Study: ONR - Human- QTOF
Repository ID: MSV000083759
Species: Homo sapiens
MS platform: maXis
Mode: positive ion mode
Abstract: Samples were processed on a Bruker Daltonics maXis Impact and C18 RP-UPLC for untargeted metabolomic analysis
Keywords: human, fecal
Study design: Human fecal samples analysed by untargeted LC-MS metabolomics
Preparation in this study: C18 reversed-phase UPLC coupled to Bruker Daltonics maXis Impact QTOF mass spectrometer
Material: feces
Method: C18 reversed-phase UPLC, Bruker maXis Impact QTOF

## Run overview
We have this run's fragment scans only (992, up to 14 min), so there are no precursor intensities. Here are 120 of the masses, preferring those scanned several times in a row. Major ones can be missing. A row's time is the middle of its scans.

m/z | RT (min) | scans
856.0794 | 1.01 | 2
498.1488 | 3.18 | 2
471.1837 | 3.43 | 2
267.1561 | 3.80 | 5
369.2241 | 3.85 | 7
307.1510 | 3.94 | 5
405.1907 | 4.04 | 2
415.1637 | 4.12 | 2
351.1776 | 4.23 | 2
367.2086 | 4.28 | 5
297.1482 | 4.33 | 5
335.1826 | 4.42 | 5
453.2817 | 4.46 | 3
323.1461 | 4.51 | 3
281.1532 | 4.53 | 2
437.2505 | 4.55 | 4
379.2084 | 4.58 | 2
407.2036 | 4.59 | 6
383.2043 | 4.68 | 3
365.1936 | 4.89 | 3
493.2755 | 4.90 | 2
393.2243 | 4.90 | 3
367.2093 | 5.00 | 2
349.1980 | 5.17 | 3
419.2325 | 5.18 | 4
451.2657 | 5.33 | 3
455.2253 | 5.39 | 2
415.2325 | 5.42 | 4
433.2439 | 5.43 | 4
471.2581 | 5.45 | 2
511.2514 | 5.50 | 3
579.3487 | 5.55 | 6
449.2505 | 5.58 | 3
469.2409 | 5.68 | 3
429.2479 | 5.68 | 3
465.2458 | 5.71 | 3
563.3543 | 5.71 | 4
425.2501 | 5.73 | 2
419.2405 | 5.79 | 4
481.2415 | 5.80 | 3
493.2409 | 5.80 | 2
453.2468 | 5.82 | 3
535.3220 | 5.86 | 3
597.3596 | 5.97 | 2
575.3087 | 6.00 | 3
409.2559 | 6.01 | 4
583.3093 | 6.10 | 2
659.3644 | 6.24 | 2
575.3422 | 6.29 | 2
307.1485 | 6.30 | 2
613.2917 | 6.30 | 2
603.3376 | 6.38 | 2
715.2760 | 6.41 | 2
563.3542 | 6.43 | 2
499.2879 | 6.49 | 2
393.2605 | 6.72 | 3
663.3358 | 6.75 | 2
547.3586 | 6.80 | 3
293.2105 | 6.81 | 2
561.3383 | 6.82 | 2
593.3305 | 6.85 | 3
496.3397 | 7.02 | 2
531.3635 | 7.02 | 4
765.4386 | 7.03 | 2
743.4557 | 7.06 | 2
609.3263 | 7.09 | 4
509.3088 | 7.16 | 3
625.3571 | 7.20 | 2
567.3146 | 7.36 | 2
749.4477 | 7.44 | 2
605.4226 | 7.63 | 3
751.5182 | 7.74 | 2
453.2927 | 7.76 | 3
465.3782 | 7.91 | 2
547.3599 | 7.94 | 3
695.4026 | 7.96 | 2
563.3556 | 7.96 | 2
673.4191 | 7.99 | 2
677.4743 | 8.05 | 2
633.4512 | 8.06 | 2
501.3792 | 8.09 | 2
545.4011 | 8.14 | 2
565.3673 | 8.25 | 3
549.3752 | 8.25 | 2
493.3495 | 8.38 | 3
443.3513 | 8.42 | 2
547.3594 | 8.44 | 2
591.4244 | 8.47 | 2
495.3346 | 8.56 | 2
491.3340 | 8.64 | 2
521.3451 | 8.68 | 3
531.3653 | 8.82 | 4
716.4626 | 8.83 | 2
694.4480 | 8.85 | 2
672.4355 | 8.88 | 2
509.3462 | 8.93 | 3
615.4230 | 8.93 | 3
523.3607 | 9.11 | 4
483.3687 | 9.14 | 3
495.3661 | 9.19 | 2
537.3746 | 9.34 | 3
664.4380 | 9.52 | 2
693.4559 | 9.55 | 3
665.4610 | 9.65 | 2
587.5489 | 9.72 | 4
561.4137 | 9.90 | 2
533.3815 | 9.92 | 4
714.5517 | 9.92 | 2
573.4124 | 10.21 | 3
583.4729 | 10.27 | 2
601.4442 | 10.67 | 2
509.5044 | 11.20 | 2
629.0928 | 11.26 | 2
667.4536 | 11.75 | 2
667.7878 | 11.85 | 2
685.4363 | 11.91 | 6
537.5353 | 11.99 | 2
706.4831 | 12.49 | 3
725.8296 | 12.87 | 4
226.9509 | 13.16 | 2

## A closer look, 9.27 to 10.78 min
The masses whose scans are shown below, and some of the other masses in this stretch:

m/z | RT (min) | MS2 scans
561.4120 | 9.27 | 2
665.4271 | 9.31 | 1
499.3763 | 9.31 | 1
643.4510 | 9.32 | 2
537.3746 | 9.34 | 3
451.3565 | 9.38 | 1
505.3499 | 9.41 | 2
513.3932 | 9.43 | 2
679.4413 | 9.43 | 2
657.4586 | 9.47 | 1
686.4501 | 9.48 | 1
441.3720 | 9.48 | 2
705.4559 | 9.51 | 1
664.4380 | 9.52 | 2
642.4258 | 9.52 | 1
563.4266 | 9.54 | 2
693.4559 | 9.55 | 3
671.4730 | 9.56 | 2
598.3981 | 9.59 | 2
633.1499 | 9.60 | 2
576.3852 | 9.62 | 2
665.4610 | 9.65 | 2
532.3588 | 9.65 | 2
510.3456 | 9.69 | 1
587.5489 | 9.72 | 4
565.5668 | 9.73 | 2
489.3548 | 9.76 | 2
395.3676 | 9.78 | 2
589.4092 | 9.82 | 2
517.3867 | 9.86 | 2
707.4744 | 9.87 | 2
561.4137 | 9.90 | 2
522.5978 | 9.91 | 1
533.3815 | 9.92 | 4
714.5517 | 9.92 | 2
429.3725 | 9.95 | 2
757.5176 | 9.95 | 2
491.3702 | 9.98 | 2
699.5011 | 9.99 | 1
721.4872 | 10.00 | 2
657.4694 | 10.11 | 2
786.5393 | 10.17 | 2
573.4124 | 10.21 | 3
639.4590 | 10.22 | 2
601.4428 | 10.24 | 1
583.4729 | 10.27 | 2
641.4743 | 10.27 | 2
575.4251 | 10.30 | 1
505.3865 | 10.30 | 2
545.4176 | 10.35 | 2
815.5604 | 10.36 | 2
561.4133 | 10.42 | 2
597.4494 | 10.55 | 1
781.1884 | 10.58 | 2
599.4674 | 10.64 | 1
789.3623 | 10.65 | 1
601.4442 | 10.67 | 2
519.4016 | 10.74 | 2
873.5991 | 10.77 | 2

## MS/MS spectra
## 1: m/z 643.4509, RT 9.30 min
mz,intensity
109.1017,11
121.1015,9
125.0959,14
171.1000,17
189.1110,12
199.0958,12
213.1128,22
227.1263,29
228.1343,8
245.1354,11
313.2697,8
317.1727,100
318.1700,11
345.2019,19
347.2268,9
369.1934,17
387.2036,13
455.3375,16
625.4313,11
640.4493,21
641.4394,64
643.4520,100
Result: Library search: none. No confident formula. Low-mass fragments fit 125.0959 C8H13O+, 121.1015 C9H13+, 109.1017 C8H13+.

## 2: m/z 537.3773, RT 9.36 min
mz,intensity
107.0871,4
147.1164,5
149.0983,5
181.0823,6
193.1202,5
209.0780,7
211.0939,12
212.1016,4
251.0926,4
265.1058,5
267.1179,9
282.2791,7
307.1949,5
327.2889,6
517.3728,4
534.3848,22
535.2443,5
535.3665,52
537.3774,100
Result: Tentative composition C29H54NaO7+. A better scan would help confirm this.

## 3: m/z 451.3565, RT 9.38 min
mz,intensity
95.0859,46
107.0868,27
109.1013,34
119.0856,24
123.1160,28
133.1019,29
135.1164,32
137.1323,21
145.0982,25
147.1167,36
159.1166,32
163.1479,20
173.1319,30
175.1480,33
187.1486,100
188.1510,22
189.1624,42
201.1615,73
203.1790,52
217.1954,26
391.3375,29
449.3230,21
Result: [M+H-H2O]+ of C31H48O3, probably methyl betulonate, C=C(C)C1CCC2(C(=O)OC)CCC3(C)C(CCC4C5(C)CCC(=O)C(C)(C)C5CCC43C)C12.
Chance of each structure for C31H48O3 [M+H-H2O]+: methyl betulonate, C=C(C)C1CCC2(C(=O)OC)CCC3(C)C(CCC4C5(C)CCC(=O)C(C)(C)C5CCC43C)C12, p=72% | not listed, p=28%
Peak formulas, by exact mass: m/z 95.0859 C7H11+ | m/z 109.1013 C8H13+ | m/z 119.0856 C9H11+ | m/z 123.1160 C9H15+ | m/z 133.1019 C10H13+ | m/z 135.1164 C10H15+ | m/z 137.1323 C10H17+ | m/z 147.1167 C11H15+ | m/z 159.1166 C12H15+ | m/z 163.1479 C12H19+ | m/z 173.1319 C13H17+ | m/z 175.1480 C13H19+ | m/z 187.1486 C14H19+ | m/z 203.1790 C15H23+ | m/z 217.1954 C16H25+

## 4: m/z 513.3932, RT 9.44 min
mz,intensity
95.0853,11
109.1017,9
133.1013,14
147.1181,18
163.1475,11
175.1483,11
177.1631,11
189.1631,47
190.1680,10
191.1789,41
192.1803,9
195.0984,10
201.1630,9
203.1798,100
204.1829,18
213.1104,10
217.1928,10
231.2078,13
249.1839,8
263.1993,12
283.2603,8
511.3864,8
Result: The ion is C33H53O4+. Likely class: Prenol lipids.
Peak formulas, by exact mass: m/z 95.0853 C7H11+ | m/z 109.1017 C8H13+ | m/z 133.1013 C10H13+ | m/z 163.1475 C12H19+ | m/z 175.1483 C13H19+ | m/z 177.1631 C13H21+ | m/z 189.1631 C14H21+ | m/z 191.1789 C14H23+ | m/z 201.1630 C15H21+ | m/z 203.1798 C15H23+ | m/z 249.1839 C16H25O2+ | m/z 263.1993 C17H27O2+

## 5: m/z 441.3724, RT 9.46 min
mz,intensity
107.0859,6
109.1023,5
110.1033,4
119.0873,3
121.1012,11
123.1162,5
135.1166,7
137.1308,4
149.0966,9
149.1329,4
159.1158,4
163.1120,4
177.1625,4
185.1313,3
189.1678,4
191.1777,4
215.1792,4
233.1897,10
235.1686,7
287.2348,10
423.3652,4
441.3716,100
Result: Ion C30H49O2+, likely [M+H]+ of C30H48O2; structure open.
Chance of each structure for C30H48O2 [M+H]+: 11-oxo-alpha-amyrin, CC1CCC2(C)CCC3(C)C(=CC(=O)C4C5(C)CCC(O)C(C)(C)C5CCC43C)C2C1C, p=22% | 11-oxo-beta-amyrin, CC1(C)CCC2(C)CCC3(C)C(=CC(=O)C4C5(C)CCC(O)C(C)(C)C5CCC43C)C2C1, p=4% | not listed, p=74%
Peak formulas, by exact mass: m/z 107.0859 C8H11+ | m/z 121.1012 C9H13+ | m/z 123.1162 C9H15+ | m/z 135.1166 C10H15+ | m/z 149.0966 C10H13O+ | m/z 149.1329 C11H17+ | m/z 159.1158 C12H15+ | m/z 163.1120 C11H15O+ | m/z 215.1792 C16H23+ | m/z 233.1897 C16H25O+ | m/z 235.1686 C15H23O2+ | m/z 441.3716 C30H49O2+ precursor

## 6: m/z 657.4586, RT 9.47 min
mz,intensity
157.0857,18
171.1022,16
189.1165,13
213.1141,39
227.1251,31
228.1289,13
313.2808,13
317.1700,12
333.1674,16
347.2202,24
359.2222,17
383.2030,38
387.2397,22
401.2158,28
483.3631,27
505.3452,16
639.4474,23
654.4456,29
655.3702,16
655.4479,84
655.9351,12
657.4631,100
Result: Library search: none. No confident formula. Neutral losses: H2O to 639.4474. Low-mass fragments fit 171.1022 C9H15O3+, 157.0857 C8H13O3+.

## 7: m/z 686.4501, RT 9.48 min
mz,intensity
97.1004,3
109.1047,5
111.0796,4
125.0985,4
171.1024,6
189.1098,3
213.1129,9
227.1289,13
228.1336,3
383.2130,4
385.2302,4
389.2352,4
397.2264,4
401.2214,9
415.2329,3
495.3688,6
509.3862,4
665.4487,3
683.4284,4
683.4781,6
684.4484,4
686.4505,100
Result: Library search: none. No confident formula.

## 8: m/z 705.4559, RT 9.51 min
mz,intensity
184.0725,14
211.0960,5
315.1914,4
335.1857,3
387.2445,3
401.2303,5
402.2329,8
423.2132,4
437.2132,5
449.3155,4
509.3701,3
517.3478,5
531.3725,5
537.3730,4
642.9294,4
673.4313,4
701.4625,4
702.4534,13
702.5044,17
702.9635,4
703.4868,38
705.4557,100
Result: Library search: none. No confident formula. Neutral losses: CH4O to 673.4313.

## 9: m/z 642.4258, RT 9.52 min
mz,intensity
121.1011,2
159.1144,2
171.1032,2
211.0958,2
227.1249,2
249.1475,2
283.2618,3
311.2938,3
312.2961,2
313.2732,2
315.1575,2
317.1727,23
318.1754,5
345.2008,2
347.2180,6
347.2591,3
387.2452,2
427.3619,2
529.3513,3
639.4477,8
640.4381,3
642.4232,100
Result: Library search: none. No confident formula. Low-mass fragments fit 121.1011 C9H13+.

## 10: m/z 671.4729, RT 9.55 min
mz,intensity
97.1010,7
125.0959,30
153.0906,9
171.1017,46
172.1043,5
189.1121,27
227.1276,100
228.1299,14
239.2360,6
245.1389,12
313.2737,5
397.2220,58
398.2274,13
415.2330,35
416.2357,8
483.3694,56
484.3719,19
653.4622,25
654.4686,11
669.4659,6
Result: Tentative composition C37H67O10+.
Peak formulas, by exact mass: m/z 97.1010 C7H13+ | m/z 125.0959 C8H13O+ | m/z 153.0906 C9H13O2+ | m/z 171.1017 C9H15O3+ | m/z 189.1121 C9H17O4+ | m/z 227.1276 C12H19O4+ | m/z 239.2360 C16H31O+ | m/z 245.1389 C12H21O5+ | m/z 313.2737 C19H37O3+ | m/z 397.2220 C21H33O7+ | m/z 415.2330 C21H35O8+ | m/z 483.3694 C28H51O6+ | m/z 653.4622 C37H65O9+ (loss of H2O)

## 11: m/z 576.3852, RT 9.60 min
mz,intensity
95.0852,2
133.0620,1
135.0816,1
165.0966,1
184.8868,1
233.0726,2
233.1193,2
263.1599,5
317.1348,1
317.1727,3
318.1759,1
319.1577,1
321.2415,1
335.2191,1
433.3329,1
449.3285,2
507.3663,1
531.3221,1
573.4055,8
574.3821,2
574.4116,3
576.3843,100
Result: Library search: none. No confident formula. Low-mass fragments fit 95.0852 C7H11+.

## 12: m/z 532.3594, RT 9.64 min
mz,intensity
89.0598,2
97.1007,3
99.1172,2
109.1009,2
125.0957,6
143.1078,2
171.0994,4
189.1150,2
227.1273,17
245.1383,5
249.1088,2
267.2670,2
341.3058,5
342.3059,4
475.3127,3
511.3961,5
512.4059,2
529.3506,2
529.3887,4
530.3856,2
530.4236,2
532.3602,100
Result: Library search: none. No confident formula. Low-mass fragments fit 109.1009 C8H13+, 99.1172 C7H15+, 97.1007 C7H13+, 89.0598 C4H9O2+.

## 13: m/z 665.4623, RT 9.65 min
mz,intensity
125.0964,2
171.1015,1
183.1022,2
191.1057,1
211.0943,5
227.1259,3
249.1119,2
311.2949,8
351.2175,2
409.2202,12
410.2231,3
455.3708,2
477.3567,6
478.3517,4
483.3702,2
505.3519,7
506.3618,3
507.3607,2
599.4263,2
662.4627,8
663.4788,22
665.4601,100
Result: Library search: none. No confident formula. Low-mass fragments fit 171.1015 C9H15O3+, 125.0964 C8H13O+.

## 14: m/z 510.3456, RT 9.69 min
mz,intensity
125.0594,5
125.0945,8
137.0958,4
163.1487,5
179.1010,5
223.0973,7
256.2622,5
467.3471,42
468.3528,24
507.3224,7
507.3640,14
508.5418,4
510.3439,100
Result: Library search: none. No confident formula. Low-mass fragments fit 163.1487 C12H19+, 137.0958 C9H13O+, 125.0594 C7H9O2+.

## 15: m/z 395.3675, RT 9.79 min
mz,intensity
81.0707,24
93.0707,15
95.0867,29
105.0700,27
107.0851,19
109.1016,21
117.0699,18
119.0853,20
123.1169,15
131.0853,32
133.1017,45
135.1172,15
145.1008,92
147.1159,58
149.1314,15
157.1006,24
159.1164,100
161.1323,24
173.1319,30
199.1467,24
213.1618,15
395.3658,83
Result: Tentative composition C29H47+.
Chance of each structure: Ikshusterol, CCC(CCC(C)C1CCC2C3C(O)C=C4CC(O)CCC4(C)C3CCC12C)C(C)C as [M+H-2H2O]+, p=19% | Stigmast-4-ene-3,6-diol, CCC(CCC(C)C1CCC2C3CC(O)C4=CC(O)CCC4(C)C3CCC12C)C(C)C as [M+H-2H2O]+, p=4% | CCC(CCC(C)C1CCC2C3C=CC4=CC=CCC4(C)C3CCC12C)C(C)C as [M+H]+, p=4% | not listed, p=73%
Peak formulas, by exact mass: m/z 81.0707 C6H9+ | m/z 93.0707 C7H9+ | m/z 105.0700 C8H9+ | m/z 107.0851 C8H11+ | m/z 109.1016 C8H13+ | m/z 117.0699 C9H9+ | m/z 119.0853 C9H11+ | m/z 123.1169 C9H15+ | m/z 131.0853 C10H11+ | m/z 133.1017 C10H13+ | m/z 135.1172 C10H15+ | m/z 145.1008 C11H13+ | m/z 147.1159 C11H15+ | m/z 149.1314 C11H17+ | m/z 157.1006 C12H13+ | m/z 159.1164 C12H15+ | m/z 161.1323 C12H17+ | m/z 173.1319 C13H17+ | m/z 395.3658 C29H47+ precursor

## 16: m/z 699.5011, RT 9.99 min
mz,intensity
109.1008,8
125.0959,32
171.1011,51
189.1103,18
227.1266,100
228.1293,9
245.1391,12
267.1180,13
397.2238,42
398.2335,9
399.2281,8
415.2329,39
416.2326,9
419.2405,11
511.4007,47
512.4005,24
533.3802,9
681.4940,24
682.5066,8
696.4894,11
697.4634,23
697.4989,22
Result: Ion C39H71O10+, likely [M+H]+ of C39H70O10; structure open.

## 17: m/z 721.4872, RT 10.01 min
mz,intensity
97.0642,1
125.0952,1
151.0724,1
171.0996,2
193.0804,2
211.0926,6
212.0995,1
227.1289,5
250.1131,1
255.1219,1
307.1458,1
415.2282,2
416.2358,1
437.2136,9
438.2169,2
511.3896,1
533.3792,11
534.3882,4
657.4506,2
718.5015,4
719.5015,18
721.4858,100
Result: Tentative composition C39H70NaO10+. A better scan would help confirm this.

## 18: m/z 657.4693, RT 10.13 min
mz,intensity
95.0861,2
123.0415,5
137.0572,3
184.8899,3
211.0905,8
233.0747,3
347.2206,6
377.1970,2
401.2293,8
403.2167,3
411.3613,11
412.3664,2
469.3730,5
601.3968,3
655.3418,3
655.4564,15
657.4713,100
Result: Tentative composition C38H66NaO7+.

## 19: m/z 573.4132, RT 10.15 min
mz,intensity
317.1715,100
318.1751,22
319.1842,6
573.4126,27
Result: Ion C33H58NaO6+, likely [M+Na]+ of C33H58O6; structure open.
Peak formulas, by exact mass: m/z 317.1715 C17H26NaO4+ | m/z 573.4126 C33H58NaO6+ precursor

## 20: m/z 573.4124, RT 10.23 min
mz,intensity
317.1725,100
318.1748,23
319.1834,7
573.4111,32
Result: Ion C33H58NaO6+, likely [M+Na]+ of C33H58O6; structure open.
Peak formulas, by exact mass: m/z 317.1725 C17H26NaO4+ | m/z 573.4111 C33H58NaO6+ precursor

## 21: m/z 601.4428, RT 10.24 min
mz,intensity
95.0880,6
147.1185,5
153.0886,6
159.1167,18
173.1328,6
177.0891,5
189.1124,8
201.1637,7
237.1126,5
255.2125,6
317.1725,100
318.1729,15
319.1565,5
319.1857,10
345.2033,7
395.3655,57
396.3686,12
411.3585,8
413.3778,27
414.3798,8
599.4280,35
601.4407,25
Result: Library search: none. No confident formula. Low-mass fragments fit 173.1328 C13H17+, 159.1167 C12H15+.

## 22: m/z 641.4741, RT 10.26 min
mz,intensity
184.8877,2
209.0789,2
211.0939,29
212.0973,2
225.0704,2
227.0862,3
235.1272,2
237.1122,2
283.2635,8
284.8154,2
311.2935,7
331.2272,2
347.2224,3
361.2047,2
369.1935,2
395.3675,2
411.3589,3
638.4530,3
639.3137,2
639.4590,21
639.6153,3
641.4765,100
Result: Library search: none. Candidate ion formulas, none certain: C38H66NaO6+, score 0.09.

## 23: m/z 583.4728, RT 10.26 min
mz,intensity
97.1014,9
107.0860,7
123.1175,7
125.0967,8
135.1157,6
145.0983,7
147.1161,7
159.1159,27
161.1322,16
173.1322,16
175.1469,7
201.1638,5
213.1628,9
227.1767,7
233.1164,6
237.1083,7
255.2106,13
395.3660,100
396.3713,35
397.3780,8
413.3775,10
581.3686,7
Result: Tentative composition C38H63O4+.
Peak formulas, by exact mass: m/z 97.1014 C7H13+ | m/z 107.0860 C8H11+ | m/z 123.1175 C9H15+ | m/z 125.0967 C8H13O+ | m/z 147.1161 C11H15+ | m/z 159.1159 C12H15+ | m/z 161.1322 C12H17+ | m/z 173.1322 C13H17+ | m/z 201.1638 C15H21+ | m/z 213.1628 C16H21+ | m/z 233.1164 C14H17O3+ | m/z 255.2106 C19H27+ | m/z 395.3660 C29H47+ | m/z 413.3775 C29H49O+

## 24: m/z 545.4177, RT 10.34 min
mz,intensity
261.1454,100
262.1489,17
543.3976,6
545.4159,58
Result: Ion C32H58NaO5+, likely [M+Na]+ of C32H58O5; structure open.
Chance of each structure for C32H58O5 [M+Na]+: CCCCCCCCCCCCCCCCCC(=O)OC1CCC(C)C23OC(C)C(CC(O)C12C)C3O (in silico), p=4% | CCCCCCCCCCCCCCCCCC(=O)OC1CCC(O)C2CC(=O)OC(C)CCCCC12 (in silico), p=3% | CCCCCCCCCCCCCCCCCOC1OC2OC3(C)CCC4C(C)CCC(C1C)C24OO3 (in silico), p=3% | not listed, p=90%
Peak formulas, by exact mass: m/z 261.1454 C14H22NaO3+ | m/z 545.4159 C32H58NaO5+ precursor

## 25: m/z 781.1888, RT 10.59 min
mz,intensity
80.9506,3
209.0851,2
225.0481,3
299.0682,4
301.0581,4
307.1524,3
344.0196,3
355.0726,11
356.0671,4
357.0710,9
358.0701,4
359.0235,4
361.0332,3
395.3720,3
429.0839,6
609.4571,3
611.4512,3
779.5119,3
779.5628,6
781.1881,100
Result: Likely siloxane background ion. A better scan would help confirm this.

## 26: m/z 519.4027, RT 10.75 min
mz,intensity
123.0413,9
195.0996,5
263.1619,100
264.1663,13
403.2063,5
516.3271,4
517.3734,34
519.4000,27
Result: Ion C30H56NaO5+, likely [M+Na]+ of C30H56O5; structure open.
Chance of each structure for C30H56O5 [M+Na]+: CCCCCCCCCCCCCCCC(=O)OC(CCCCCC(C)C)C1C(=O)OCC1CO (in silico), p=11% | not listed, p=89%
Peak formulas, by exact mass: m/z 123.0413 C5H8NaO2+ | m/z 195.0996 C9H16NaO3+ | m/z 263.1619 C14H24NaO3+ | m/z 519.4000 C30H56NaO5+ precursor

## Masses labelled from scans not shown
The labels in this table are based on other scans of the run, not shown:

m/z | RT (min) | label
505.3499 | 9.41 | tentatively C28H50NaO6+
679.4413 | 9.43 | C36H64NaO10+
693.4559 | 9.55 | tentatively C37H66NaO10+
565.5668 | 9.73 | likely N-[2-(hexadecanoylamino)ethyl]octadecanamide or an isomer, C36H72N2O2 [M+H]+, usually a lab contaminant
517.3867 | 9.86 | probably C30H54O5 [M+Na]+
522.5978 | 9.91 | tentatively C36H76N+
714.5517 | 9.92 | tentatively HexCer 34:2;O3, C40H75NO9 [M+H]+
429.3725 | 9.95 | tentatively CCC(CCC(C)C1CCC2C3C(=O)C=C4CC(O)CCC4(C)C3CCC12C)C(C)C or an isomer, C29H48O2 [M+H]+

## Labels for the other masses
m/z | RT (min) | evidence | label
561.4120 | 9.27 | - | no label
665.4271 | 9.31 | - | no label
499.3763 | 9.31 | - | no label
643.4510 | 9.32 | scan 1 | no label
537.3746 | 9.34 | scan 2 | tentatively C29H54NaO7+
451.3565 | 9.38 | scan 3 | likely methyl betulonate, C31H48O3 [M+H-H2O]+
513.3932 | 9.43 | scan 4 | C33H53O4+
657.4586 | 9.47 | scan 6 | no label
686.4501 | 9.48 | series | probably a PEG-type polymer or detergent, in a series with steps of C2H4O
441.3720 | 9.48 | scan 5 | probably C30H48O2 [M+H]+
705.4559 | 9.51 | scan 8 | no label
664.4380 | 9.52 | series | probably a PEG-type polymer or detergent, in a series with steps of C2H4O
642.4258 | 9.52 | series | probably a PEG-type polymer or detergent, in a series with steps of C2H4O
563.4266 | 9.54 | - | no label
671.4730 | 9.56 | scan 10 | tentatively C37H67O10+
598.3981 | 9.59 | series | probably a PEG-type polymer or detergent, in a series with steps of C2H4O
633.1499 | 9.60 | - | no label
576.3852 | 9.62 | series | probably a PEG-type polymer or detergent, in a series with steps of C2H4O
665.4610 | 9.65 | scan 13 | no label
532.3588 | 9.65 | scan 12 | no label
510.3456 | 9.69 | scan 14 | no label
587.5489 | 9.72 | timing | probably [M+Na]+ of the molecule that gives 565.5668 (likely N-[2-(hexadecanoylamino)ethyl]octadecanamide or an isomer), usually a lab contaminant
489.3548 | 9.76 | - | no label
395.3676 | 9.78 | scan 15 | tentatively C29H47+
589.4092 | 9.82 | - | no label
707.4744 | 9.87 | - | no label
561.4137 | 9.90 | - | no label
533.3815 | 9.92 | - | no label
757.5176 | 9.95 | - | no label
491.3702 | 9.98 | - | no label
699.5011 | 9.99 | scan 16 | probably C39H70O10 [M+H]+
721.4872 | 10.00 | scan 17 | tentatively C39H70NaO10+
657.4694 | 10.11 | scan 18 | tentatively C38H66NaO7+
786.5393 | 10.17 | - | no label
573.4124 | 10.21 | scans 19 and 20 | probably C33H58O6 [M+Na]+
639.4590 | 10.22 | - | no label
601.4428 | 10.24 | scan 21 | no label
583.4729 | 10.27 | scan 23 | tentatively C38H63O4+
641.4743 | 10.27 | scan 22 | no label
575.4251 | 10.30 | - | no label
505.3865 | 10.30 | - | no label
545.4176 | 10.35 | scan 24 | probably C32H58O5 [M+Na]+
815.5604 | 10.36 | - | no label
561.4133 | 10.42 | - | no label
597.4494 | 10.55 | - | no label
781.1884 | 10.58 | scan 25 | probably a siloxane background ion
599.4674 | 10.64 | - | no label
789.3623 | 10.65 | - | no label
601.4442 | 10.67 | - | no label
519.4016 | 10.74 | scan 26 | probably C30H56O5 [M+Na]+
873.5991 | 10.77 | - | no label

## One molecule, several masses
- At 9.73 min, 2 masses probably come from one molecule, likely N-[2-(hexadecanoylamino)ethyl]octadecanamide or an isomer (C36H72N2O2), usually a lab contaminant: 565.5668 [M+H]+ and 587.5489 [M+Na]+.